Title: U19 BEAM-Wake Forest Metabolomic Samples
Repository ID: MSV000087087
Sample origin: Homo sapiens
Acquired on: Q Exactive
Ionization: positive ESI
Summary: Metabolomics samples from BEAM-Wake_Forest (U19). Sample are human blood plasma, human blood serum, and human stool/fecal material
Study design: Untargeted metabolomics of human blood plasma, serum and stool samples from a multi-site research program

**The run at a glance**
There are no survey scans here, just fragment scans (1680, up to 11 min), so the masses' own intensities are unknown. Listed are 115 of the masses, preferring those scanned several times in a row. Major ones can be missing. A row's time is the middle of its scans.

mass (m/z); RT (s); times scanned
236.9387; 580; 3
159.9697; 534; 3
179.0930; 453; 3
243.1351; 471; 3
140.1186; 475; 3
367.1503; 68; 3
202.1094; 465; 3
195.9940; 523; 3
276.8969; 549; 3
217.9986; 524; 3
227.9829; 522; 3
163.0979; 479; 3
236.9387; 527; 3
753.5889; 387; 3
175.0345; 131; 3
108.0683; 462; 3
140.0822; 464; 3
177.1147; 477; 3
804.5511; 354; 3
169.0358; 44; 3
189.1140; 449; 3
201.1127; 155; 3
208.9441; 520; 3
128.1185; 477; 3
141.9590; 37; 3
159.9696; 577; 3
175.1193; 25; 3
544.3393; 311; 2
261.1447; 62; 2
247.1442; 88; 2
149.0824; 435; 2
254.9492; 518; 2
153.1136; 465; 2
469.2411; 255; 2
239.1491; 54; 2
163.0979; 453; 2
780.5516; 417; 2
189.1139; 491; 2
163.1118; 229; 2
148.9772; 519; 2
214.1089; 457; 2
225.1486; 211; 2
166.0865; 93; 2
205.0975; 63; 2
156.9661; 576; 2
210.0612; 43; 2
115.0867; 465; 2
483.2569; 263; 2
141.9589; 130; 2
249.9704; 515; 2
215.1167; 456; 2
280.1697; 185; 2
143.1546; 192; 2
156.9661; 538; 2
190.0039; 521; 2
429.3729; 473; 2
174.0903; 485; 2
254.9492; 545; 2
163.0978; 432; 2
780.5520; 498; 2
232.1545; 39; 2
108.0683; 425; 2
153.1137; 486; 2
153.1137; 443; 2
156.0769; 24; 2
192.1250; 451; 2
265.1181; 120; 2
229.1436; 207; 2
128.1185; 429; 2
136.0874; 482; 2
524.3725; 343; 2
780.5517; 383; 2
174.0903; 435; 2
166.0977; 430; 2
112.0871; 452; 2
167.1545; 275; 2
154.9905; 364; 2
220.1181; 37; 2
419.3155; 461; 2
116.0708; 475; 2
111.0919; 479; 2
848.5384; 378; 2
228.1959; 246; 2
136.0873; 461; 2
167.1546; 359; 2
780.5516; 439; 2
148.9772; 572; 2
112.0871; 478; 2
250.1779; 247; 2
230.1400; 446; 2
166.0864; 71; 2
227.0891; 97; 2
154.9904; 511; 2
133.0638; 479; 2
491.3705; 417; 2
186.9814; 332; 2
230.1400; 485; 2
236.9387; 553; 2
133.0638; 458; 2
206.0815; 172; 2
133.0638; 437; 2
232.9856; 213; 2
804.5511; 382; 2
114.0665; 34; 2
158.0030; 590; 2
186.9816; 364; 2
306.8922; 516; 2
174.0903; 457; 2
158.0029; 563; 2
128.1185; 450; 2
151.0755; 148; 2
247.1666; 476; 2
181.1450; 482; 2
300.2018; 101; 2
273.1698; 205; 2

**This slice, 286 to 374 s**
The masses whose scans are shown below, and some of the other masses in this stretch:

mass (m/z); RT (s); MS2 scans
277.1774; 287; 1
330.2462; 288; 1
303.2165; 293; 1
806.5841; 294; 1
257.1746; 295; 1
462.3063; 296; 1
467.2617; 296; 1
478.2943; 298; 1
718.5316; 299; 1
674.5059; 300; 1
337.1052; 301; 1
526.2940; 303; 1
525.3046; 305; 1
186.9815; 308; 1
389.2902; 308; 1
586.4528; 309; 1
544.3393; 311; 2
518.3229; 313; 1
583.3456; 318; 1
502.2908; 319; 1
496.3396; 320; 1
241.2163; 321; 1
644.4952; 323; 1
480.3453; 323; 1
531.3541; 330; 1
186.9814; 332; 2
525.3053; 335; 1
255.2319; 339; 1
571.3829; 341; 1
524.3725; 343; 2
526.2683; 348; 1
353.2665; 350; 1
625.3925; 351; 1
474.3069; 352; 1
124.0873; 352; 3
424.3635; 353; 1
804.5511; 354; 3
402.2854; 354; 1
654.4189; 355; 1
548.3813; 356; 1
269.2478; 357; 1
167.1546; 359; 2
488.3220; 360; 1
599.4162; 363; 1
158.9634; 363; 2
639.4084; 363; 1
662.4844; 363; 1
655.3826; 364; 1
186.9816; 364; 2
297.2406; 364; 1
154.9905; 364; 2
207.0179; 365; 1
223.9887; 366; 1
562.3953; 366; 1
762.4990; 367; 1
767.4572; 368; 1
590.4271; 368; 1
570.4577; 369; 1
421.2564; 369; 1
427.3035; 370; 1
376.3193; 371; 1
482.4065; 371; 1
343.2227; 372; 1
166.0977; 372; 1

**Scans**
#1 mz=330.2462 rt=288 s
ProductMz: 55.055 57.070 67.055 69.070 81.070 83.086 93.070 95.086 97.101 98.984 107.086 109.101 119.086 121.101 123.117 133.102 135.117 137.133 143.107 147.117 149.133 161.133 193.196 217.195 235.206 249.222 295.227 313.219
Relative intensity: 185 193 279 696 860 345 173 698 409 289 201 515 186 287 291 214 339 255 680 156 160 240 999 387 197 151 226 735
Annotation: The ion is best explained as C18H36NO2S+.
Peak assignments:
55.055: C4H7+
57.070: C4H9+
67.055: C5H7+
69.070: C5H9+
81.070: C6H9+
83.086: C6H11+
93.070: C7H9+
95.086: C7H11+
97.101: C7H13+
107.086: C8H11+
109.101: C8H13+
119.086: C9H11+
121.101: C9H13+
123.117: C9H15+
133.102: C10H13+
135.117: C10H15+
137.133: C10H17+ (loss of C8H19NO2S)
143.107: C8H15O2+ (loss of C10H21NS)
147.117: C11H15+
149.133: C11H17+
161.133: C12H17+
193.196: C14H25+ (loss of C4H11NO2S)
217.195: C16H25+
235.206: C16H27O+
249.222: C17H29O+
313.219: C18H33O2S+ (loss of NH3)

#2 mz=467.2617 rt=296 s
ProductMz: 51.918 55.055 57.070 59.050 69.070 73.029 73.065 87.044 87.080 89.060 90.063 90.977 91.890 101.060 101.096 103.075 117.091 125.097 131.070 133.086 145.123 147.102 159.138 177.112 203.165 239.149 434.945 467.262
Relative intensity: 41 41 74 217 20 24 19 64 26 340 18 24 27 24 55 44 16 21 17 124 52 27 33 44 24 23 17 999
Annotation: C23H40NaO8+; most likely C23H40O8 as [M+Na]+. No structure assigned.
Peak assignments:
55.055: C4H7+
57.070: C4H9+
59.050: C3H7O+
69.070: C5H9+
73.029: C3H5O2+
73.065: C4H9O+
87.044: C4H7O2+
87.080: C5H11O+
89.060: C4H9O2+
101.060: C5H9O2+
101.096: C6H13O+
103.075: C5H11O2+
117.091: C6H13O2+
125.097: C8H13O+
131.070: C6H11O3+
133.086: C6H13O3+
145.123: C8H17O2+
147.102: C7H15O3+
159.138: C9H19O2+
177.112: C8H17O4+
203.165: C11H23O3+
239.149: C10H23O6+
467.262: C23H40NaO8+ precursor

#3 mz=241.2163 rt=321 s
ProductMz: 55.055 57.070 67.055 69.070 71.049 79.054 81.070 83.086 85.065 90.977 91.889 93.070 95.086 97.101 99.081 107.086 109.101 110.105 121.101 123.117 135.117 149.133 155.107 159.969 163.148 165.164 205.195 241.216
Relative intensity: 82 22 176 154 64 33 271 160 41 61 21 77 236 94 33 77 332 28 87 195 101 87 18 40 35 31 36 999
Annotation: The ion is C15H29O2+.
Peak assignments:
55.055: C4H7+ (loss of C11H22O2)
57.070: C4H9+ (loss of C11H20O2)
67.055: C5H7+ (loss of C10H22O2)
69.070: C5H9+ (loss of C10H20O2)
71.049: C4H7O+ (loss of C11H22O)
79.054: C6H7+
81.070: C6H9+ (loss of C9H20O2)
83.086: C6H11+ (loss of C9H18O2)
85.065: C5H9O+ (loss of C10H20O)
93.070: C7H9+
95.086: C7H11+ (loss of C8H18O2)
97.101: C7H13+ (loss of C8H16O2)
99.081: C6H11O+ (loss of C9H18O)
107.086: C8H11+
109.101: C8H13+ (loss of C7H16O2)
121.101: C9H13+
123.117: C9H15+ (loss of C6H14O2)
155.107: C9H15O2+ (loss of C6H14)
163.148: C12H19+
165.164: C12H21+ (loss of C3H8O2)
205.195: C15H25+ (loss of 2 H2O)
241.216: C15H29O2+ precursor

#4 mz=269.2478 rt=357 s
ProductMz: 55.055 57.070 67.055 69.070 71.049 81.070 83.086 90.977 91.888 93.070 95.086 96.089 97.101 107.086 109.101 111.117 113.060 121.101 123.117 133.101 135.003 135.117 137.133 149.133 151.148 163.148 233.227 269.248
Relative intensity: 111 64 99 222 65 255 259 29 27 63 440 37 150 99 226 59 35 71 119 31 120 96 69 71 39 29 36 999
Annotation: The ion is C17H33O2+.
Peak assignments:
55.055: C4H7+
57.070: C4H9+
67.055: C5H7+
69.070: C5H9+
71.049: C4H7O+ (loss of C13H26O)
81.070: C6H9+ (loss of C11H24O2)
83.086: C6H11+ (loss of C11H22O2)
93.070: C7H9+
95.086: C7H11+ (loss of C10H22O2)
97.101: C7H13+ (loss of C10H20O2)
107.086: C8H11+
109.101: C8H13+ (loss of C9H20O2)
111.117: C8H15+ (loss of C9H18O2)
113.060: C6H9O2+ (loss of C11H24)
121.101: C9H13+
123.117: C9H15+ (loss of C8H18O2)
133.101: C10H13+
135.117: C10H15+
137.133: C10H17+ (loss of C7H16O2)
151.148: C11H19+ (loss of C6H14O2)
233.227: C17H29+ (loss of 2 H2O)
269.248: C17H33O2+ precursor

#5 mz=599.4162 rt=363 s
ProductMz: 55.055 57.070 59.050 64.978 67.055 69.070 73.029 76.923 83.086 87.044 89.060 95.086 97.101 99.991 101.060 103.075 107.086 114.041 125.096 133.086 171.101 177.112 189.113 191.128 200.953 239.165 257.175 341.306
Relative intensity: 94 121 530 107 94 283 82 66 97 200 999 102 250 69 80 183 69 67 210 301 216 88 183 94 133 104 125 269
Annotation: Best ion formula, uncertain: C33H59O9+.
Peak assignments:
55.055: C4H7+
57.070: C4H9+
59.050: C3H7O+
67.055: C5H7+
69.070: C5H9+
73.029: C3H5O2+
83.086: C6H11+
87.044: C4H7O2+
95.086: C7H11+
97.101: C7H13+
101.060: C5H9O2+
103.075: C5H11O2+
107.086: C8H11+
125.096: C8H13O+
171.101: C9H15O3+
189.113: C9H17O4+
191.128: C9H19O4+
239.165: C14H23O3+
257.175: C14H25O4+
341.306: C21H41O3+

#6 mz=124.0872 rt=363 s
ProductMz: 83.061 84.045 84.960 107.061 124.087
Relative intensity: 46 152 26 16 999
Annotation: Best ion formula, uncertain: C6H10N3+.

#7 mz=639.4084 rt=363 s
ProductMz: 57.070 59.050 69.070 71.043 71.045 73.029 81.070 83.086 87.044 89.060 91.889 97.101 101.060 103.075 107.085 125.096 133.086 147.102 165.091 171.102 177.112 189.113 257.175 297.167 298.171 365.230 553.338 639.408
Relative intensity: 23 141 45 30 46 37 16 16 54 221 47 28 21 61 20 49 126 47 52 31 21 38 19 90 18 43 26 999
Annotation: Best ion formula, uncertain: C33H60NaO10+.
Peak assignments:
57.070: C4H9+
59.050: C3H7O+
69.070: C5H9+
73.029: C3H5O2+
81.070: C6H9+
83.086: C6H11+
87.044: C4H7O2+
89.060: C4H9O2+
97.101: C7H13+
101.060: C5H9O2+
103.075: C5H11O2+
107.085: C8H11+
125.096: C8H13O+
133.086: C6H13O3+
147.102: C7H15O3+
165.091: C10H13O2+
171.102: C9H15O3+
177.112: C8H17O4+
189.113: C9H17O4+
257.175: C14H25O4+
297.167: C14H26NaO5+
365.230: C19H34NaO5+
639.408: C33H60NaO10+ precursor

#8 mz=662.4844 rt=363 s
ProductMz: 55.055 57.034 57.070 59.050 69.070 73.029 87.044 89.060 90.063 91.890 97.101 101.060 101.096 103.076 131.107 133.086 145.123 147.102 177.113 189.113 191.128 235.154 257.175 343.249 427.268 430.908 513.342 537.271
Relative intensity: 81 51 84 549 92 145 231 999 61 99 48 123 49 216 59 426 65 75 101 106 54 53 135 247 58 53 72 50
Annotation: Tentative formulas, best first: C35H68NO10+ 0.76. If C35H68NO10+: assigned product ions: 343.249 C19H35O5+, 257.175 C14H25O4+, 235.154 C11H23O5+, 191.128 C9H19O4+, 189.113 C9H17O4+, 147.102 C7H15O3+, 145.123 C8H17O2+, 131.107 C7H15O2+, 103.076 C5H11O2+, 101.096 C6H13O+, 101.060 C5H9O2+, 97.101 C7H13+, 87.044 C4H7O2+, 73.029 C3H5O2+, 69.070 C5H9+, 59.050 C3H7O+, 57.070 C4H9+, 57.034 C3H5O+, 55.055 C4H7+.

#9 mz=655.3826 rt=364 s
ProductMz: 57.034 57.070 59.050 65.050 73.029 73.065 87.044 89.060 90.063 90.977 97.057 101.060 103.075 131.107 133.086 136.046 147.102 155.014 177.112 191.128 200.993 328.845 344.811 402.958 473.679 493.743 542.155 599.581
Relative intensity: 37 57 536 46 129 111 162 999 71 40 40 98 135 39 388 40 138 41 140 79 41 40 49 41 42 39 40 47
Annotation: C33H60KO10+; most likely C33H60O10 as [M+K]+. No structure assigned. Another ion of the same compound would help confirm this.
Peak assignments:
57.070: C4H9+
59.050: C3H7O+
73.029: C3H5O2+
73.065: C4H9O+
87.044: C4H7O2+
89.060: C4H9O2+
101.060: C5H9O2+
103.075: C5H11O2+
133.086: C6H13O3+
147.102: C7H15O3+
177.112: C8H17O4+
191.128: C9H19O4+

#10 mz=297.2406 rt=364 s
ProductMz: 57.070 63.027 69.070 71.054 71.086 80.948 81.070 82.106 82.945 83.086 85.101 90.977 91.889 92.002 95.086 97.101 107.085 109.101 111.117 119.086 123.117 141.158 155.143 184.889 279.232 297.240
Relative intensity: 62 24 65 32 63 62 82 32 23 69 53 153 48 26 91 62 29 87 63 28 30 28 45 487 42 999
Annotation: The ion is C16H34NaO3+. Another ion of the same compound would help confirm this.

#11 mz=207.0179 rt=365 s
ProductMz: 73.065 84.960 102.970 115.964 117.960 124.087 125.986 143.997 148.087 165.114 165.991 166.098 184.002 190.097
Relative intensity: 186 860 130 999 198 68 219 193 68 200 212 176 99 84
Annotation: Reads as inorganic or metal-containing ion.

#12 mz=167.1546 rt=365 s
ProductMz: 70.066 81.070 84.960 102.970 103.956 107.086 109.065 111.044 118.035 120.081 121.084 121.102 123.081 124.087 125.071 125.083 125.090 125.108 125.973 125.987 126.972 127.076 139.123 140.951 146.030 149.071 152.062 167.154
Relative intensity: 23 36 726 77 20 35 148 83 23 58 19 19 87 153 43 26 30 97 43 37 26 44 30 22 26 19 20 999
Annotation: Best ion formula, uncertain: C10H19N2+. The call may need more than this one scan. Some main peaks are unassigned, so the spectrum may be mixed.

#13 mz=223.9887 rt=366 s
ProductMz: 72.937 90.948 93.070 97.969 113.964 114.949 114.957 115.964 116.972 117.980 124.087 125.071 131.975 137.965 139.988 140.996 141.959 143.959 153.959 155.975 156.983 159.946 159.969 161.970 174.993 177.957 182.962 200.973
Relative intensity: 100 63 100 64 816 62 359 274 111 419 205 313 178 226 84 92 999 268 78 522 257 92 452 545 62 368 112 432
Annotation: Reads as inorganic or metal-containing ion.

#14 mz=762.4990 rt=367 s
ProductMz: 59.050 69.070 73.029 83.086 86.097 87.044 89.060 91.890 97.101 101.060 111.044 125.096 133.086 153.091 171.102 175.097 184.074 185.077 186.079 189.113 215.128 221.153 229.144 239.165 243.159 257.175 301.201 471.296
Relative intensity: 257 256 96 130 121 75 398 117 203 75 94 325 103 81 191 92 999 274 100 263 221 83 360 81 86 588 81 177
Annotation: Small ions: 171.102 C9H15O3+, 153.091 C9H13O2+, 133.086 C6H13O3+, 125.096 C8H13O+, 111.044 C6H7O2+, 101.060 C5H9O2+, 97.101 C7H13+, 89.060 C4H9O2+, 87.044 C4H7O2+, 86.097 C5H12N+, 83.086 C6H11+, 73.029 C3H5O2+, 69.070 C5H9+, 59.050 C3H7O+. Commonly read as 89.060 (polyethylene glycol unit), though other structures fit.

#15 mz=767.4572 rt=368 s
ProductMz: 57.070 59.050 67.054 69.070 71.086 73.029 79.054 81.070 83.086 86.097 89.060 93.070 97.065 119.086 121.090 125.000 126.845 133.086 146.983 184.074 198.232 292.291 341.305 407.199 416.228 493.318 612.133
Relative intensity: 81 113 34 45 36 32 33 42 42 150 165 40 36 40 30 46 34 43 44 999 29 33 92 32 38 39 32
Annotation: Small ions: 89.060 C4H9O2+, 86.097 C5H12N+, 59.050 C3H7O+, 57.070 C4H9+. Commonly read as 89.060 (polyethylene glycol unit), though other structures fit.

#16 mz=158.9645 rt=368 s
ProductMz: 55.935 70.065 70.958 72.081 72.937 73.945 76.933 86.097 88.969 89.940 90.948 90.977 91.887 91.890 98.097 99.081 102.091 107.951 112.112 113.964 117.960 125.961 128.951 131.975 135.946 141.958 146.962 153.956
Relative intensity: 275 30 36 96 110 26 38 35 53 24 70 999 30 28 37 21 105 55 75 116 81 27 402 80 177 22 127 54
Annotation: Reads as salt cluster ion.

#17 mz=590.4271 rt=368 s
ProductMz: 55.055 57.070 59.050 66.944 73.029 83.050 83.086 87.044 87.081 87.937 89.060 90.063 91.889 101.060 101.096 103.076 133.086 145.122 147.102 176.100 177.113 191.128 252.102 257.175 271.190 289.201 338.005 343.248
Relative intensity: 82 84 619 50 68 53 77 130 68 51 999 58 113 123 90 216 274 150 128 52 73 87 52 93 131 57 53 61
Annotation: C31H60NO9+; most likely C31H56O9 as [M+NH4]+. No structure assigned.
Peak assignments:
55.055: C4H7+
57.070: C4H9+
59.050: C3H7O+
73.029: C3H5O2+
83.050: C5H7O+
83.086: C6H11+
87.044: C4H7O2+
87.081: C5H11O+
101.060: C5H9O2+
101.096: C6H13O+
103.076: C5H11O2+
145.122: C8H17O2+
147.102: C7H15O3+
191.128: C9H19O4+
252.102: C16H14NO2+
257.175: C14H25O4+
271.190: C15H27O4+
289.201: C15H29O5+
343.248: C19H35O5+
Ranked candidates for C31H56O9 [M+NH4]+:
CCCCCCCCCc1ccc(OCCOCCOCCOCCOCCOCCOCCOCCO)cc1 0.39
none of these 0.61

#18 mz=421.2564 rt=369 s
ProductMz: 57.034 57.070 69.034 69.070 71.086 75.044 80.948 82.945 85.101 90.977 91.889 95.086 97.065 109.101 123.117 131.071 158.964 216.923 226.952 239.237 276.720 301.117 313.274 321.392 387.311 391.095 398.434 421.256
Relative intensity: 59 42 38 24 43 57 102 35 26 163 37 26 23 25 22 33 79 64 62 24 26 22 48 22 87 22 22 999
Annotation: The ion is C22H38NaO6+. Another ion of the same compound would help confirm this.

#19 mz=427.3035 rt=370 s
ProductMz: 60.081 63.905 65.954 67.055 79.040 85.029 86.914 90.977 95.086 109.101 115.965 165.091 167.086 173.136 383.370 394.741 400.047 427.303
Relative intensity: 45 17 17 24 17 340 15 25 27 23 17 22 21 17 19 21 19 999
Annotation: Tentatively [3-(2,3-dihydroxypropoxy)-2-hydroxypropyl] hexadecanoate, CCCCCCCCCCCCCCCC(=O)OCC(O)COCC(O)CO or a related isomer (C22H44O6, [M+Na]+). Likely class: Glycerolipids. Another ion of the same compound would help confirm this.
Peak assignments:
67.055: C5H7+
79.040: C2H7O3+
85.029: C4H5O2+
95.086: C7H11+
109.101: C8H13+
165.091: C10H13O2+
427.303: C22H44NaO6+ precursor

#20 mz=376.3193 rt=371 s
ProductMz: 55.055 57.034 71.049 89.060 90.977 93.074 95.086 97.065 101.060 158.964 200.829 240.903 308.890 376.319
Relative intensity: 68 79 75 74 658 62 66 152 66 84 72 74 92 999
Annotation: Small ions: 101.060 C5H9O2+, 97.065 C6H9O+, 95.086 C7H11+, 89.060 C4H9O2+, 71.049 C4H7O+, 57.034 C3H5O+, 55.055 C4H7+.

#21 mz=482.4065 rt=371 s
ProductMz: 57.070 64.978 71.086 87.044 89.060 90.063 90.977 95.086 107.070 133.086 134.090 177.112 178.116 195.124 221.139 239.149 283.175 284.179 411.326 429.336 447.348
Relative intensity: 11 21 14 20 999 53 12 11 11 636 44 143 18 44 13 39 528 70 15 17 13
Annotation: C25H56NO7+; most likely C25H52O7 as [M+NH4]+. No structure assigned. Likely class: Organooxygen compounds.
Peak assignments:
195.124: C8H19O5+
283.175: C12H27O7+ (loss of C13H29N)
Ranked candidates for C25H52O7 [M+NH4]+:
CCCCCCCCCCCCCOCCOCCOCCOCCOCCOCCO 0.27
CCCCCCCCCCCC(C)OCCOCCOCCOCCOCCOCCO (in silico) 0.08
none of these 0.65

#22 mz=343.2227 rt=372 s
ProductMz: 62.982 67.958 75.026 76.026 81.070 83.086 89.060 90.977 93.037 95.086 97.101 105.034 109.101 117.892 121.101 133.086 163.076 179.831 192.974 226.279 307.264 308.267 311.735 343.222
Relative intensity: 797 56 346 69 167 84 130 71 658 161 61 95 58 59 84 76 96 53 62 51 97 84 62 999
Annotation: Small ions: 133.086 C6H13O3+, 121.101 C9H13+, 109.101 C8H13+, 97.101 C7H13+, 95.086 C7H11+, 89.060 C4H9O2+, 83.086 C6H11+, 81.070 C6H9+. Commonly read as 89.060 (polyethylene glycol unit), though other structures fit.

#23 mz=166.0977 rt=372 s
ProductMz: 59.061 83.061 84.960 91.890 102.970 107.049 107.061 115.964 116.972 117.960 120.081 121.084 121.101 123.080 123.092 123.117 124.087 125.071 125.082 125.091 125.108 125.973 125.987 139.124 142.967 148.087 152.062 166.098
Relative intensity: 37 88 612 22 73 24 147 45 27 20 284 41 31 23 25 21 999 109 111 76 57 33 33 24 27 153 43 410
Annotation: C8H12N3O+; most likely C8H11N3O as [M+H]+. No structure assigned.
Peak assignments:
83.061: C4H7N2+ (loss of C4H5NO)
107.061: C6H7N2+ (loss of C2H5NO)
124.087: C6H10N3+ (loss of C2H2O)
125.071: C6H9N2O+ (loss of C2H3N)
148.087: C8H10N3+ (loss of H2O)
166.098: C8H12N3O+ precursor
Ranked candidates for C8H11N3O [M+H]+:
N-(2,4-diaminophenyl)acetamide, CC(=O)Nc1ccc(N)cc1N 0.08
CC(=O)Nc1cnc(C)nc1C (in silico) 0.05
N-(2,5-dimethylpyrimidin-4-yl)acetamide, CC(=O)Nc1nc(C)ncc1C (in silico) 0.03
none of these 0.84

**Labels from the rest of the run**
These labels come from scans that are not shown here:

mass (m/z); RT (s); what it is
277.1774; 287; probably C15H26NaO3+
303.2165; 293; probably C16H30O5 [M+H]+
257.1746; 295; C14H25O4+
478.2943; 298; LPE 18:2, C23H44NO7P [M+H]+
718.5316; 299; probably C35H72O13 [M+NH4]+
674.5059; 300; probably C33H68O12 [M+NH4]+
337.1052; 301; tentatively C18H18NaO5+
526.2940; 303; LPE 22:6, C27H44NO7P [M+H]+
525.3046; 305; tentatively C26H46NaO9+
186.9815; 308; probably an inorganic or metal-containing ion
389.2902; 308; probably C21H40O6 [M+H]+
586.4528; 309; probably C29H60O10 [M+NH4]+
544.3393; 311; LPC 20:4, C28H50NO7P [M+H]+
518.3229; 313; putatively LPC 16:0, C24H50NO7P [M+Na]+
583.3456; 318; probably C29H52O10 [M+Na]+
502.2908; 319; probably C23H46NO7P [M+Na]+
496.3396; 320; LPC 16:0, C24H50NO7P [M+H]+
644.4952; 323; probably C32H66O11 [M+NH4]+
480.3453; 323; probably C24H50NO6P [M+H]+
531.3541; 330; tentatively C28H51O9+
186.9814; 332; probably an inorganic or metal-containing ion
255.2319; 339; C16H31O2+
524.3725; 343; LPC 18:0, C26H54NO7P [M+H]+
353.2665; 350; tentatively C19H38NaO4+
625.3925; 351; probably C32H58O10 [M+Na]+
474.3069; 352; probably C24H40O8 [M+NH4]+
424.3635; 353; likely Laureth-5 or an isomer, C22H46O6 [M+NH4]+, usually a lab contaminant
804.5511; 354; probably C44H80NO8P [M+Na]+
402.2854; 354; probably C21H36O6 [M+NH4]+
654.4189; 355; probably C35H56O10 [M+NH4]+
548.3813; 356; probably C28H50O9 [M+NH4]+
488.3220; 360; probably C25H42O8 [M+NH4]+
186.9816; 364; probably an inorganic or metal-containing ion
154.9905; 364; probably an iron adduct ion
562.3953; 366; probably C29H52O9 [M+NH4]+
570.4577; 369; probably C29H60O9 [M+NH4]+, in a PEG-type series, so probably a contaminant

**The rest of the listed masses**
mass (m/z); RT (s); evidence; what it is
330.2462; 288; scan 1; C18H36NO2S+
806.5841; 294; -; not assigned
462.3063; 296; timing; probably [M+NH4]+ of the molecule that gives 467.2617 (C23H40O8)
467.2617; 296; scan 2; probably C23H40O8 [M+Na]+
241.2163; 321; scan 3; C15H29O2+
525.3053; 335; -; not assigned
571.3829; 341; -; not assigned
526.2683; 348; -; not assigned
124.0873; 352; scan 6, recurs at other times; tentatively C6H10N3+ (perhaps background, or a peak's tail)
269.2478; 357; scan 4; C17H33O2+
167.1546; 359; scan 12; tentatively C10H19N2+ (the spectrum may be mixed)
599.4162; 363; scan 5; tentatively C33H59O9+
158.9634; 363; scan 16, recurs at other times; probably a salt cluster ion (perhaps background, or a peak's tail)
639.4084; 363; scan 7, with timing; probably [M+Na]+ of the molecule that gives 655.3826 (C33H60O10)
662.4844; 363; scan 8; not assigned
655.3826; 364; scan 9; probably C33H60O10 [M+K]+
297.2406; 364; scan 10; probably C16H34NaO3+
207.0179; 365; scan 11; probably an inorganic or metal-containing ion
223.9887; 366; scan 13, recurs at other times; probably an inorganic or metal-containing ion (perhaps background, or a peak's tail)
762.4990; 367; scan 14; not assigned
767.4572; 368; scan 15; not assigned
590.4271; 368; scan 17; probably C31H56O9 [M+NH4]+
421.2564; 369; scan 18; probably C22H38NaO6+
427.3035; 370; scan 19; tentatively [3-(2,3-dihydroxypropoxy)-2-hydroxypropyl] hexadecanoate or an isomer, C22H44O6 [M+Na]+, usually a lab contaminant
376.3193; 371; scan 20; not assigned
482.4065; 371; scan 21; probably C25H52O7 [M+NH4]+, in a PEG-type series, so probably a contaminant
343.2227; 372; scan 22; not assigned
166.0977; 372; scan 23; probably C8H11N3O [M+H]+

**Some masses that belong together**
- At 296 s, 2 masses probably come from one molecule, C23H40O8: 467.2617 [M+Na]+ and 462.3063 [M+NH4]+.
- At 364 s, 2 masses probably come from one molecule, C33H60O10: 655.3826 [M+K]+ and 639.4084 [M+Na]+.